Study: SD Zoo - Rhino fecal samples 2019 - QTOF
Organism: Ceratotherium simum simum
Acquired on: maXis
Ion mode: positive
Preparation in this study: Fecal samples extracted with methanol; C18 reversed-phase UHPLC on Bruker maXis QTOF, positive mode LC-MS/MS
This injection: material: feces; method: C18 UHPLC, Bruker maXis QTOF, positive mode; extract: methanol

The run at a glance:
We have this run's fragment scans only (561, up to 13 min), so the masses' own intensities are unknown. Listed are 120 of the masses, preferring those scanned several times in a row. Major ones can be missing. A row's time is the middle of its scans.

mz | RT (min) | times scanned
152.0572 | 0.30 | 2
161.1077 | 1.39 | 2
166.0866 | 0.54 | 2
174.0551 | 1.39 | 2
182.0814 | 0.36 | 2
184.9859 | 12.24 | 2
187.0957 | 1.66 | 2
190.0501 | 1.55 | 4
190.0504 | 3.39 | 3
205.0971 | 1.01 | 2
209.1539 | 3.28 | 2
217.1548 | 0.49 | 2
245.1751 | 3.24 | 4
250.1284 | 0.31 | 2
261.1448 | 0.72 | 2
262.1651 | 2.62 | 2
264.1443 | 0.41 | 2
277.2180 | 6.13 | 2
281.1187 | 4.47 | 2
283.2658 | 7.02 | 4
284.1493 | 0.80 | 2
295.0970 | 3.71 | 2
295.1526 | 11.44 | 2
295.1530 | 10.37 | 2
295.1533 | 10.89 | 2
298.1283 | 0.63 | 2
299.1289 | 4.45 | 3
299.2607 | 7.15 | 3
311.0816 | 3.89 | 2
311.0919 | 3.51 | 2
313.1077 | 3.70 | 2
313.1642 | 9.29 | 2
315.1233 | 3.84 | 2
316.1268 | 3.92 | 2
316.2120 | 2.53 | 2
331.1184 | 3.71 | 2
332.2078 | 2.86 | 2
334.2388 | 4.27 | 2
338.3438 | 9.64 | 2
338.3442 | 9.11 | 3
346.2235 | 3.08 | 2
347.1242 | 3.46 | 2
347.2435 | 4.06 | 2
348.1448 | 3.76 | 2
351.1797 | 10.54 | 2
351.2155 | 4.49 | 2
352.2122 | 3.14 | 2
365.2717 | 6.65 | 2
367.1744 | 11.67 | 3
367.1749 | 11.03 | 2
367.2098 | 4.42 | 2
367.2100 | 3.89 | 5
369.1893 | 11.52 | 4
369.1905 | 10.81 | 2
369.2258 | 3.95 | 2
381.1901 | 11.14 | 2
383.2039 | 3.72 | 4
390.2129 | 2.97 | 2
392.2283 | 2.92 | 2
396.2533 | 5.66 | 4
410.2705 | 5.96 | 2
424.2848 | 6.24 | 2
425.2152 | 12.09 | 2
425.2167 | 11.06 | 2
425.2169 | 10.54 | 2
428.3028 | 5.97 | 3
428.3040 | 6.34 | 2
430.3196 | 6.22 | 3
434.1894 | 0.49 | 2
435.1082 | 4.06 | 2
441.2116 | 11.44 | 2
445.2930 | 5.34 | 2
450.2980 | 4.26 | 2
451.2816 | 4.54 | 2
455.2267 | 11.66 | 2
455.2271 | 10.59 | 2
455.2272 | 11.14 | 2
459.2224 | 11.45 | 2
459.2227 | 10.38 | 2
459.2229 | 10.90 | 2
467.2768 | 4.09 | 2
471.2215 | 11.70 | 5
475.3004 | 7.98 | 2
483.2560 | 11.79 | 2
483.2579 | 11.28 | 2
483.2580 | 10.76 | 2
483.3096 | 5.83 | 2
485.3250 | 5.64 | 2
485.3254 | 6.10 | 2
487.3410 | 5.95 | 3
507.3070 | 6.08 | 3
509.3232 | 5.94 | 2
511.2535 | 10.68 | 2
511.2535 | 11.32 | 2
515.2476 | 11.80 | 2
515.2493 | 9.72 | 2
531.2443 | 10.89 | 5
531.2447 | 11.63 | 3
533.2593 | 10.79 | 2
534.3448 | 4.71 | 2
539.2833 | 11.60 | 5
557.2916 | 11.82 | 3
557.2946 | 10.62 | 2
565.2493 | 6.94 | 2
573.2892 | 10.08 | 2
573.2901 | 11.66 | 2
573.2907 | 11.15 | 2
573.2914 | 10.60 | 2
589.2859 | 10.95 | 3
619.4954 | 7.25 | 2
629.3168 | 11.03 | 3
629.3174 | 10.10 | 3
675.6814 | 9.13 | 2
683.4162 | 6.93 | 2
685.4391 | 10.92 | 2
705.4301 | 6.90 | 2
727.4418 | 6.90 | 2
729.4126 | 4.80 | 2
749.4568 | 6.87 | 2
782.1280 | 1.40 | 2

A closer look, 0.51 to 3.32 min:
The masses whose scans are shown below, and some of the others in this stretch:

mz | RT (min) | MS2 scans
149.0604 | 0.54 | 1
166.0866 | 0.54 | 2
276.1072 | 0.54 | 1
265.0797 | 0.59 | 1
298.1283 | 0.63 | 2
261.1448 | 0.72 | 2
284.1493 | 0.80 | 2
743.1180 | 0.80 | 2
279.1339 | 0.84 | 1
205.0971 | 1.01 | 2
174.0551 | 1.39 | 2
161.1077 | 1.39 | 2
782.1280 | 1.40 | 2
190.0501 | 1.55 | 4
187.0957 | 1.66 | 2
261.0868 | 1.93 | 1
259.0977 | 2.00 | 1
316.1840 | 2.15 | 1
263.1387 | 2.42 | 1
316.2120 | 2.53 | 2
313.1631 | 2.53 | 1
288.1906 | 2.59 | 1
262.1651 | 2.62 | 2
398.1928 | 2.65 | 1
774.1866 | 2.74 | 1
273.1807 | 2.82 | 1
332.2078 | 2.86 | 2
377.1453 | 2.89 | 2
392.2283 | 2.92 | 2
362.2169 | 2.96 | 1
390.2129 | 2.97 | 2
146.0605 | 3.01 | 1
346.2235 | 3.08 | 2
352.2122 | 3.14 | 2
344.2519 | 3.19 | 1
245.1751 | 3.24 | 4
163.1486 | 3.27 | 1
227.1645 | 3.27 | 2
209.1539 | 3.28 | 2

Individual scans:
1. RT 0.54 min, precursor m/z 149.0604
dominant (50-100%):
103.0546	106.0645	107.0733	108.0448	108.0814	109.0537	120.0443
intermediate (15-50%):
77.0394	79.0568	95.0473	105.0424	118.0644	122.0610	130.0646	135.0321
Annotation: Tentative composition C9H9O2+. Another ion of the same compound would help confirm this. Much of the strong signal is not assigned to this ion.

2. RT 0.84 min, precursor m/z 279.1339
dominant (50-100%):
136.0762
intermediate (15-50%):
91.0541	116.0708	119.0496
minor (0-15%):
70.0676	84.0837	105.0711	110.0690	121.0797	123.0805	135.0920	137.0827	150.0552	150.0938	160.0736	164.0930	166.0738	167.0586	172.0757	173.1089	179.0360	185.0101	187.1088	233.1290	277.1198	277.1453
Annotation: [M+H]+ of C14H18N2O4; a weak lead is tyrosyl-proline, NC(Cc1ccc(O)cc1)C(=O)N1CCCC1C(=O)O or something close to it. Likely class: Carboxylic acids and derivatives.
Fragment ions: m/z 91.0541 C7H7+; m/z 105.0711 C8H9+; m/z 116.0708 C5H10NO2+; m/z 119.0496 C8H7O+; m/z 123.0805 C8H11O+; m/z 135.0920 C8H11N2+; m/z 136.0762 C8H10NO+; m/z 137.0827 C5H13O4+; m/z 150.0552 C8H8NO2+; m/z 164.0930 C6H14NO4+; m/z 166.0738 C8H10N2O2+•; m/z 172.0757 C11H10NO+; m/z 173.1089 C11H13N2+; m/z 179.0360 C9H7O4+; m/z 187.1088 C8H15N2O3+; m/z 233.1290 C13H17N2O2+

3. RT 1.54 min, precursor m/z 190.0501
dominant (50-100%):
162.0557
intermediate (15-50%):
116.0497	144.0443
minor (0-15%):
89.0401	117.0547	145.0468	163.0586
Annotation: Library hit: Kynurenic acid; C10H7NO3; [M+H]+; O=C(O)c1cc(=O)c2ccccc2[nH]1. Ambiguous: 1-oxo-1,2-dihydroisoquinoline-3-carboxylic acid (O=C(O)c1cc2ccccc2c(=O)[nH]1) fits too.
Fragment ions: m/z 89.0401 C7H5+; m/z 116.0497 C8H6N+; m/z 144.0443 C9H6NO+; m/z 162.0557 C9H8NO2+

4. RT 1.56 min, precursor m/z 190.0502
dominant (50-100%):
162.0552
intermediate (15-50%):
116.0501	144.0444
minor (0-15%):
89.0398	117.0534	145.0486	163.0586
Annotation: Putatively Kynurenic acid (C10H7NO3, [M+H]+): c12ccccc1c(=O)cc(C(=O)O)[nH]2 Ambiguous: 1-oxo-1,2-dihydroisoquinoline-3-carboxylic acid (O=C(O)c1cc2ccccc2c(=O)[nH]1) fits too.
Fragment ions: m/z 89.0398 C7H5+; m/z 116.0501 C8H6N+; m/z 144.0444 C9H6NO+; m/z 162.0552 C9H8NO2+

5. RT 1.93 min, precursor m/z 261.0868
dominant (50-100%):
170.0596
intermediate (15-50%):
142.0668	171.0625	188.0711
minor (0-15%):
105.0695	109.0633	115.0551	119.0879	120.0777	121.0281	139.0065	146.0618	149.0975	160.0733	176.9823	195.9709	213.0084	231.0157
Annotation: [M+H]+ of C13H12N2O4; best candidate, uncertain: O=C(O)C1Cc2c([nH]c3ccccc23)C(C(=O)O)N1.
Possible structures for C13H12N2O4 [M+H]+ (probability): O=C(O)C1Cc2c([nH]c3ccccc23)C(C(=O)O)N1: 0.55; not listed: 0.45
Fragment ions: m/z 105.0695 C8H9+; m/z 115.0551 C9H7+; m/z 121.0281 C7H5O2+; m/z 142.0668 C10H8N+; m/z 146.0618 C9H8NO+; m/z 149.0975 C10H13O+; m/z 170.0596 C8H10O4+•; m/z 188.0711 C11H10NO2+

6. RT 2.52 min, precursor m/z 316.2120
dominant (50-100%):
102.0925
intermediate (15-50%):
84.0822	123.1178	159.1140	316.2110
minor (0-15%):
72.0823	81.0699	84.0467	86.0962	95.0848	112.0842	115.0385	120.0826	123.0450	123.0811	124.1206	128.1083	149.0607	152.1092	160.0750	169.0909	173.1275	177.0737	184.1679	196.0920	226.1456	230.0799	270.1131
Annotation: C16H30NO5+; most likely C16H29NO5 as [M+H]+. No structure assigned.
Possible structures for C16H29NO5 [M+H]+ (probability): COC(=O)CCC(=O)OCCN1C(C)(C)CC(O)CC1(C)C: 0.10; CC1(C)CC(OC(=O)CCCC(=O)O)CC(C)(C)N1CCO (in silico): 0.04; COC(=O)CCC(=O)OC1CC(C)(C)N(CCO)C(C)(C)C1 (in silico): 0.04; not listed: 0.82
Fragment ions: m/z 72.0823 C4H10N+; m/z 81.0699 C6H9+; m/z 84.0822 C5H10N+; m/z 102.0925 C5H12NO+; m/z 123.0811 C8H11O+; m/z 123.1178 C9H15+; m/z 128.1083 C7H14NO+; m/z 149.0607 C9H9O2+; m/z 316.2110 C16H30NO5+ (precursor)

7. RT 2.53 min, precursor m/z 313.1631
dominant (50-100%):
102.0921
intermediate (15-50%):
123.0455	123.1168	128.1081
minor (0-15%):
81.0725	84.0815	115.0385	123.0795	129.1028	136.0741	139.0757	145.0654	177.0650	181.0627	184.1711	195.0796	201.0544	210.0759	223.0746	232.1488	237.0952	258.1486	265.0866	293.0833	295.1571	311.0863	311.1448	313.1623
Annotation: Fragments with one fitting formula: 84.0815 C5H10N+. No formula scored well. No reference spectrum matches.

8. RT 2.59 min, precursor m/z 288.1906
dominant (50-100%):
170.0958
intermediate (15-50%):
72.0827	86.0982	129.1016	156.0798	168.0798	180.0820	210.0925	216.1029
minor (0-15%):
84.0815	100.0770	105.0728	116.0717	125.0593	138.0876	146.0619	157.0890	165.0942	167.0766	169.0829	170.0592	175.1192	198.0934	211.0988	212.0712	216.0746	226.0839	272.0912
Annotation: Fragments with one fitting formula: 86.0982 C5H12N+, 84.0815 C5H10N+. Possible markers: 86.0982 (leucine or isoleucine immonium). No formula scored well. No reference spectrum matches.

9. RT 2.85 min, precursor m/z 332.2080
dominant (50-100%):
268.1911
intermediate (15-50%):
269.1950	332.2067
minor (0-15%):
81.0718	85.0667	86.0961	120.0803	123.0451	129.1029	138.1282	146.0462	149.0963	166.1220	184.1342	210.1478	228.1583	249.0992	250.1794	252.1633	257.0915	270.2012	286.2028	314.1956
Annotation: C16H30NO6+; most likely C16H29NO6 as [M+H]+. No structure assigned.
Fragment ions: m/z 184.1342 C10H18NO2+; m/z 268.1911 C15H26NO3+; m/z 286.2028 C15H28NO4+; m/z 332.2067 C16H30NO6+ (precursor)

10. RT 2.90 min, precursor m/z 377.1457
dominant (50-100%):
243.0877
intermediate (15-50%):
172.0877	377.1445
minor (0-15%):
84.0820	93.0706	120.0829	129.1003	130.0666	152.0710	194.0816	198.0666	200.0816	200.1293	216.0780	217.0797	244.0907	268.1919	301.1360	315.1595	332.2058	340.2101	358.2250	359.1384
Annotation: C17H20N4O6, seen as [M+H]+; assigned to Riboflavin, Cc1cc2nc3c(=O)[nH]c(=O)nc-3n(CC(O)C(O)C(O)CO)c2cc1C.
Possible structures for C17H20N4O6 [M+H]+ (probability): Riboflavin, Cc1cc2nc3c(=O)[nH]c(=O)nc-3n(CC(O)C(O)C(O)CO)c2cc1C: 0.91; not listed: 0.09
Fragment ions: m/z 152.0710 C8H10NO2+; m/z 172.0877 C10H10N3+; m/z 198.0666 C11H8N3O+; m/z 216.0780 C11H10N3O2+; m/z 359.1384 C17H19N4O5+; m/z 377.1445 C17H21N4O6+ (precursor)

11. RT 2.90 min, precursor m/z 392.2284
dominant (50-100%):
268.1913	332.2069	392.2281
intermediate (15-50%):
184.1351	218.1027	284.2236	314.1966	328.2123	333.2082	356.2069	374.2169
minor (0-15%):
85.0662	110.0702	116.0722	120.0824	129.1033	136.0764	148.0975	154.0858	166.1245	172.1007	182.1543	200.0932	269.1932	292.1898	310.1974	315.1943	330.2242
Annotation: C18H34NO8+; most likely C18H33NO8 as [M+H]+. No structure assigned.
Fragment ions: m/z 85.0662 C5H9O+; m/z 116.0722 C5H10NO2+; m/z 120.0824 C8H10N+; m/z 136.0764 C8H10NO+; m/z 148.0975 C6H14NO3+; m/z 166.1245 C10H16NO+; m/z 182.1543 C11H20NO+; m/z 184.1351 C10H18NO2+; m/z 200.0932 C9H14NO4+; m/z 218.1027 C9H16NO5+; m/z 268.1913 C15H26NO3+; m/z 284.2236 C16H30NO3+; m/z 314.1966 C16H28NO5+; m/z 328.2123 C17H30NO5+; m/z 332.2069 C16H30NO6+; m/z 356.2069 C18H30NO6+; m/z 392.2281 C18H34NO8+ (precursor)

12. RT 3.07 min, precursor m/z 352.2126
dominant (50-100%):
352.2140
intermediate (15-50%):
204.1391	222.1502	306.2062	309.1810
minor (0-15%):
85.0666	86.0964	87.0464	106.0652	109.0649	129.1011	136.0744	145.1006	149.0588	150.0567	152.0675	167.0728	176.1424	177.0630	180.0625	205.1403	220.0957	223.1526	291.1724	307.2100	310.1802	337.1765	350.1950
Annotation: The ion is C19H30NO5+.
Possible structures for C19H29NO5 [M+H]+ (probability): CC(CCCCC(=O)Nc1ccccc1)OC1OC(C)C(O)CC1O: 0.19; CC(C)COc1cccc(CC(NC(CC(C)C)C(=O)O)C(=O)O)c1: 0.04; CC(CCC=CCOCc1cccnc1)OC1OC(C)C(O)CC1O: 0.03; not listed: 0.74
Fragment ions: m/z 86.0964 C5H12N+; m/z 106.0652 C7H8N+; m/z 109.0649 C7H9O+; m/z 150.0567 C8H8NO2+; m/z 204.1391 C13H18NO+; m/z 222.1502 C13H20NO2+; m/z 306.2062 C18H28NO3+; m/z 352.2140 C19H30NO5+ (precursor)

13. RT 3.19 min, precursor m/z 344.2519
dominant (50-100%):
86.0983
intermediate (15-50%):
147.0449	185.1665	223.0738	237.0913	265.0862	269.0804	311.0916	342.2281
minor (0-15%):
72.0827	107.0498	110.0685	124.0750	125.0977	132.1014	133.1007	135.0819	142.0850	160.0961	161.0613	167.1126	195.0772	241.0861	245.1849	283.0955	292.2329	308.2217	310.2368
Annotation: Fragments with one fitting formula: 135.0819 C9H11O+, 125.0977 C8H13O+. No formula scored well. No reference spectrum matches.

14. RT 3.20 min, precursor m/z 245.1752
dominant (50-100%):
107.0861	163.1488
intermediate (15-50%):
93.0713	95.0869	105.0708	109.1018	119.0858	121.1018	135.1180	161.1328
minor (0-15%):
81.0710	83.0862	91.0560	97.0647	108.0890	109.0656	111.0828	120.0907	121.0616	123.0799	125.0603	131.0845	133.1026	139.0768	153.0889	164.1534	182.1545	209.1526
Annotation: C13H25O4+; most likely C13H24O4 as [M+H]+. No structure assigned. Likely class: Prenol lipids.
Fragment ions: m/z 81.0710 C6H9+; m/z 83.0862 C6H11+; m/z 91.0560 C7H7+; m/z 93.0713 C7H9+; m/z 95.0869 C7H11+; m/z 97.0647 C6H9O+; m/z 105.0708 C8H9+; m/z 107.0861 C8H11+; m/z 109.0656 C7H9O+; m/z 109.1018 C8H13+; m/z 119.0858 C9H11+; m/z 121.1018 C9H13+; m/z 125.0603 C7H9O2+; m/z 133.1026 C10H13+; m/z 135.1180 C10H15+; m/z 161.1328 C12H17+; m/z 163.1488 C12H19+

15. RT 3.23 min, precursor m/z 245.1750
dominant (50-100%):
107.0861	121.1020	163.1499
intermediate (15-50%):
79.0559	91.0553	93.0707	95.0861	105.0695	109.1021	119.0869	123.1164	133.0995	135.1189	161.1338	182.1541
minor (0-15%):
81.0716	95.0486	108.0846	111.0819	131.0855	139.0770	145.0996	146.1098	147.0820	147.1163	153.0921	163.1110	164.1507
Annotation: C13H25O4+; most likely C13H24O4 as [M+H]+. No structure assigned.
Fragment ions: m/z 79.0559 C6H7+; m/z 81.0716 C6H9+; m/z 91.0553 C7H7+; m/z 93.0707 C7H9+; m/z 95.0486 C6H7O+; m/z 95.0861 C7H11+; m/z 105.0695 C8H9+; m/z 107.0861 C8H11+; m/z 109.1021 C8H13+; m/z 111.0819 C7H11O+; m/z 119.0869 C9H11+; m/z 121.1020 C9H13+; m/z 131.0855 C10H11+; m/z 135.1189 C10H15+; m/z 147.0820 C10H11O+; m/z 161.1338 C12H17+; m/z 163.1499 C12H19+

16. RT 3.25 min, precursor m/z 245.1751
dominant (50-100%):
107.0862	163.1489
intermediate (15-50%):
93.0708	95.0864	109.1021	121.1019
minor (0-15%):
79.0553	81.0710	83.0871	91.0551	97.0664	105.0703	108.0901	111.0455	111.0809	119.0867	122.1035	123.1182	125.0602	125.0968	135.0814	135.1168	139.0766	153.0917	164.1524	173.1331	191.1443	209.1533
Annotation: C13H25O4+; most likely C13H24O4 as [M+H]+. No structure assigned.
Fragment ions: m/z 79.0553 C6H7+; m/z 81.0710 C6H9+; m/z 91.0551 C7H7+; m/z 93.0708 C7H9+; m/z 95.0864 C7H11+; m/z 105.0703 C8H9+; m/z 107.0862 C8H11+; m/z 109.1021 C8H13+; m/z 111.0455 C6H7O2+; m/z 111.0809 C7H11O+; m/z 119.0867 C9H11+; m/z 121.1019 C9H13+; m/z 123.1182 C9H15+; m/z 125.0602 C7H9O2+; m/z 125.0968 C8H13O+; m/z 135.1168 C10H15+; m/z 163.1489 C12H19+; m/z 173.1331 C13H17+; m/z 191.1443 C13H19O+

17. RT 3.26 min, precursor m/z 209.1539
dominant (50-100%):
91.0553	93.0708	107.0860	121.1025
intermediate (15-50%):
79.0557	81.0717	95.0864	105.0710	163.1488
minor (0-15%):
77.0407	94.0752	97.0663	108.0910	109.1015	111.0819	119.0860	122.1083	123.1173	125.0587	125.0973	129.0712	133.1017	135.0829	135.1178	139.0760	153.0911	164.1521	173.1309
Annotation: Elutes with scan 14, and together they fit one molecule, C13H24O4, as [M+H]+ there and [M+H-2H2O]+ here. That would make the ion C13H21O2+.
Fragment ions: m/z 79.0557 C6H7+; m/z 91.0553 C7H7+; m/z 93.0708 C7H9+; m/z 95.0864 C7H11+; m/z 97.0663 C6H9O+; m/z 105.0710 C8H9+; m/z 107.0860 C8H11+; m/z 109.1015 C8H13+; m/z 111.0819 C7H11O+; m/z 119.0860 C9H11+; m/z 121.1025 C9H13+; m/z 123.1173 C9H15+; m/z 125.0973 C8H13O+; m/z 129.0712 C10H9+; m/z 133.1017 C10H13+; m/z 135.1178 C10H15+; m/z 139.0760 C8H11O2+; m/z 153.0911 C9H13O2+; m/z 163.1488 C12H19+

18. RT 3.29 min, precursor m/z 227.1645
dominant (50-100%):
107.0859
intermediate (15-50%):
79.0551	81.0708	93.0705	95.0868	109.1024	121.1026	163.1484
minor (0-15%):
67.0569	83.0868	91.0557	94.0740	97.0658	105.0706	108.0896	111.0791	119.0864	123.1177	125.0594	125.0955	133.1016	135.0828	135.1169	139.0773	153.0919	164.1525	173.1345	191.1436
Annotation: Comes out with scan 14, and together they fit one molecule, C13H24O4, as [M+H]+ there and [M+H-H2O]+ here. So this ion is probably C13H23O3+.
Fragment ions: m/z 79.0551 C6H7+; m/z 81.0708 C6H9+; m/z 83.0868 C6H11+; m/z 91.0557 C7H7+; m/z 93.0705 C7H9+; m/z 95.0868 C7H11+; m/z 97.0658 C6H9O+; m/z 105.0706 C8H9+; m/z 107.0859 C8H11+; m/z 109.1024 C8H13+; m/z 119.0864 C9H11+; m/z 121.1026 C9H13+; m/z 123.1177 C9H15+; m/z 125.0594 C7H9O2+; m/z 133.1016 C10H13+; m/z 135.1169 C10H15+; m/z 139.0773 C8H11O2+; m/z 153.0919 C9H13O2+; m/z 163.1484 C12H19+; m/z 173.1345 C13H17+; m/z 191.1436 C13H19O+

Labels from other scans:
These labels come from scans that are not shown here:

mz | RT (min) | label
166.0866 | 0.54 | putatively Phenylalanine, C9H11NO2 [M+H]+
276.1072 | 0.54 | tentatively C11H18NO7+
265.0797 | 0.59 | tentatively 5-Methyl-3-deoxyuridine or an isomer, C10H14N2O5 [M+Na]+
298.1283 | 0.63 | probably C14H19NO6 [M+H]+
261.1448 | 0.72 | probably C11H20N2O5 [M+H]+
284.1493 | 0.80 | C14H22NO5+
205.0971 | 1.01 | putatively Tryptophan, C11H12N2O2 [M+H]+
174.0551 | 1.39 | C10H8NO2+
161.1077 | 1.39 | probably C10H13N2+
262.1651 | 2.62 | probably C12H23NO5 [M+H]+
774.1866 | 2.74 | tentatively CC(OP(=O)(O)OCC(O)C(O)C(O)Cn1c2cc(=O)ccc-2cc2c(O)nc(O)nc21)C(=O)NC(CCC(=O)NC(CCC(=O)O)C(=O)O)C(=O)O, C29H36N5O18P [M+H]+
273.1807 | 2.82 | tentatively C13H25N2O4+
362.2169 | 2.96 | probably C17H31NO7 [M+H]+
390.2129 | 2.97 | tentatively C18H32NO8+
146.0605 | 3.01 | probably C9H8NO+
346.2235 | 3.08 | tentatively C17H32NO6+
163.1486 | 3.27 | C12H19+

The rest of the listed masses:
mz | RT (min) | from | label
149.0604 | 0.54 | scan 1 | tentatively C9H9O2+ (the spectrum may be mixed)
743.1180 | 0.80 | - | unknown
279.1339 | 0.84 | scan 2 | tentatively tyrosyl-proline or an isomer, C14H18N2O4 [M+H]+
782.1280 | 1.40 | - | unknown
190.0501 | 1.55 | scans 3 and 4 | putatively Kynurenic acid or an isomer, C10H7NO3 [M+H]+
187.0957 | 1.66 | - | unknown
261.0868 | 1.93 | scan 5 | tentatively O=C(O)C1Cc2c([nH]c3ccccc23)C(C(=O)O)N1, C13H12N2O4 [M+H]+
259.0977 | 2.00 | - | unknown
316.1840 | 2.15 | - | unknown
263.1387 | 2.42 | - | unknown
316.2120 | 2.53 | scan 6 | probably C16H29NO5 [M+H]+
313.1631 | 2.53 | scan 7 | unknown
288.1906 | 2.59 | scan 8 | unknown
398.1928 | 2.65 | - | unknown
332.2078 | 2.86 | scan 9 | probably C16H29NO6 [M+H]+
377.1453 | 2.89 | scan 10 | Riboflavin, C17H20N4O6 [M+H]+
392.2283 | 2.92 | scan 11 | probably C18H33NO8 [M+H]+
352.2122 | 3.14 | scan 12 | C19H30NO5+
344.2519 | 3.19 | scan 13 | unknown
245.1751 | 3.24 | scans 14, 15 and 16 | probably C13H24O4 [M+H]+
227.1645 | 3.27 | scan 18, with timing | probably [M+H-H2O]+ of the molecule that gives 245.1751 (C13H24O4)
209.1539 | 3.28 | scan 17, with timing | probably [M+H-2H2O]+ of the molecule that gives 245.1751 (C13H24O4)

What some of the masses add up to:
- At 3.24 min, 3 masses probably come from one molecule, C13H24O4: 245.1751 [M+H]+, 227.1645 [M+H-H2O]+ and 209.1539 [M+H-2H2O]+.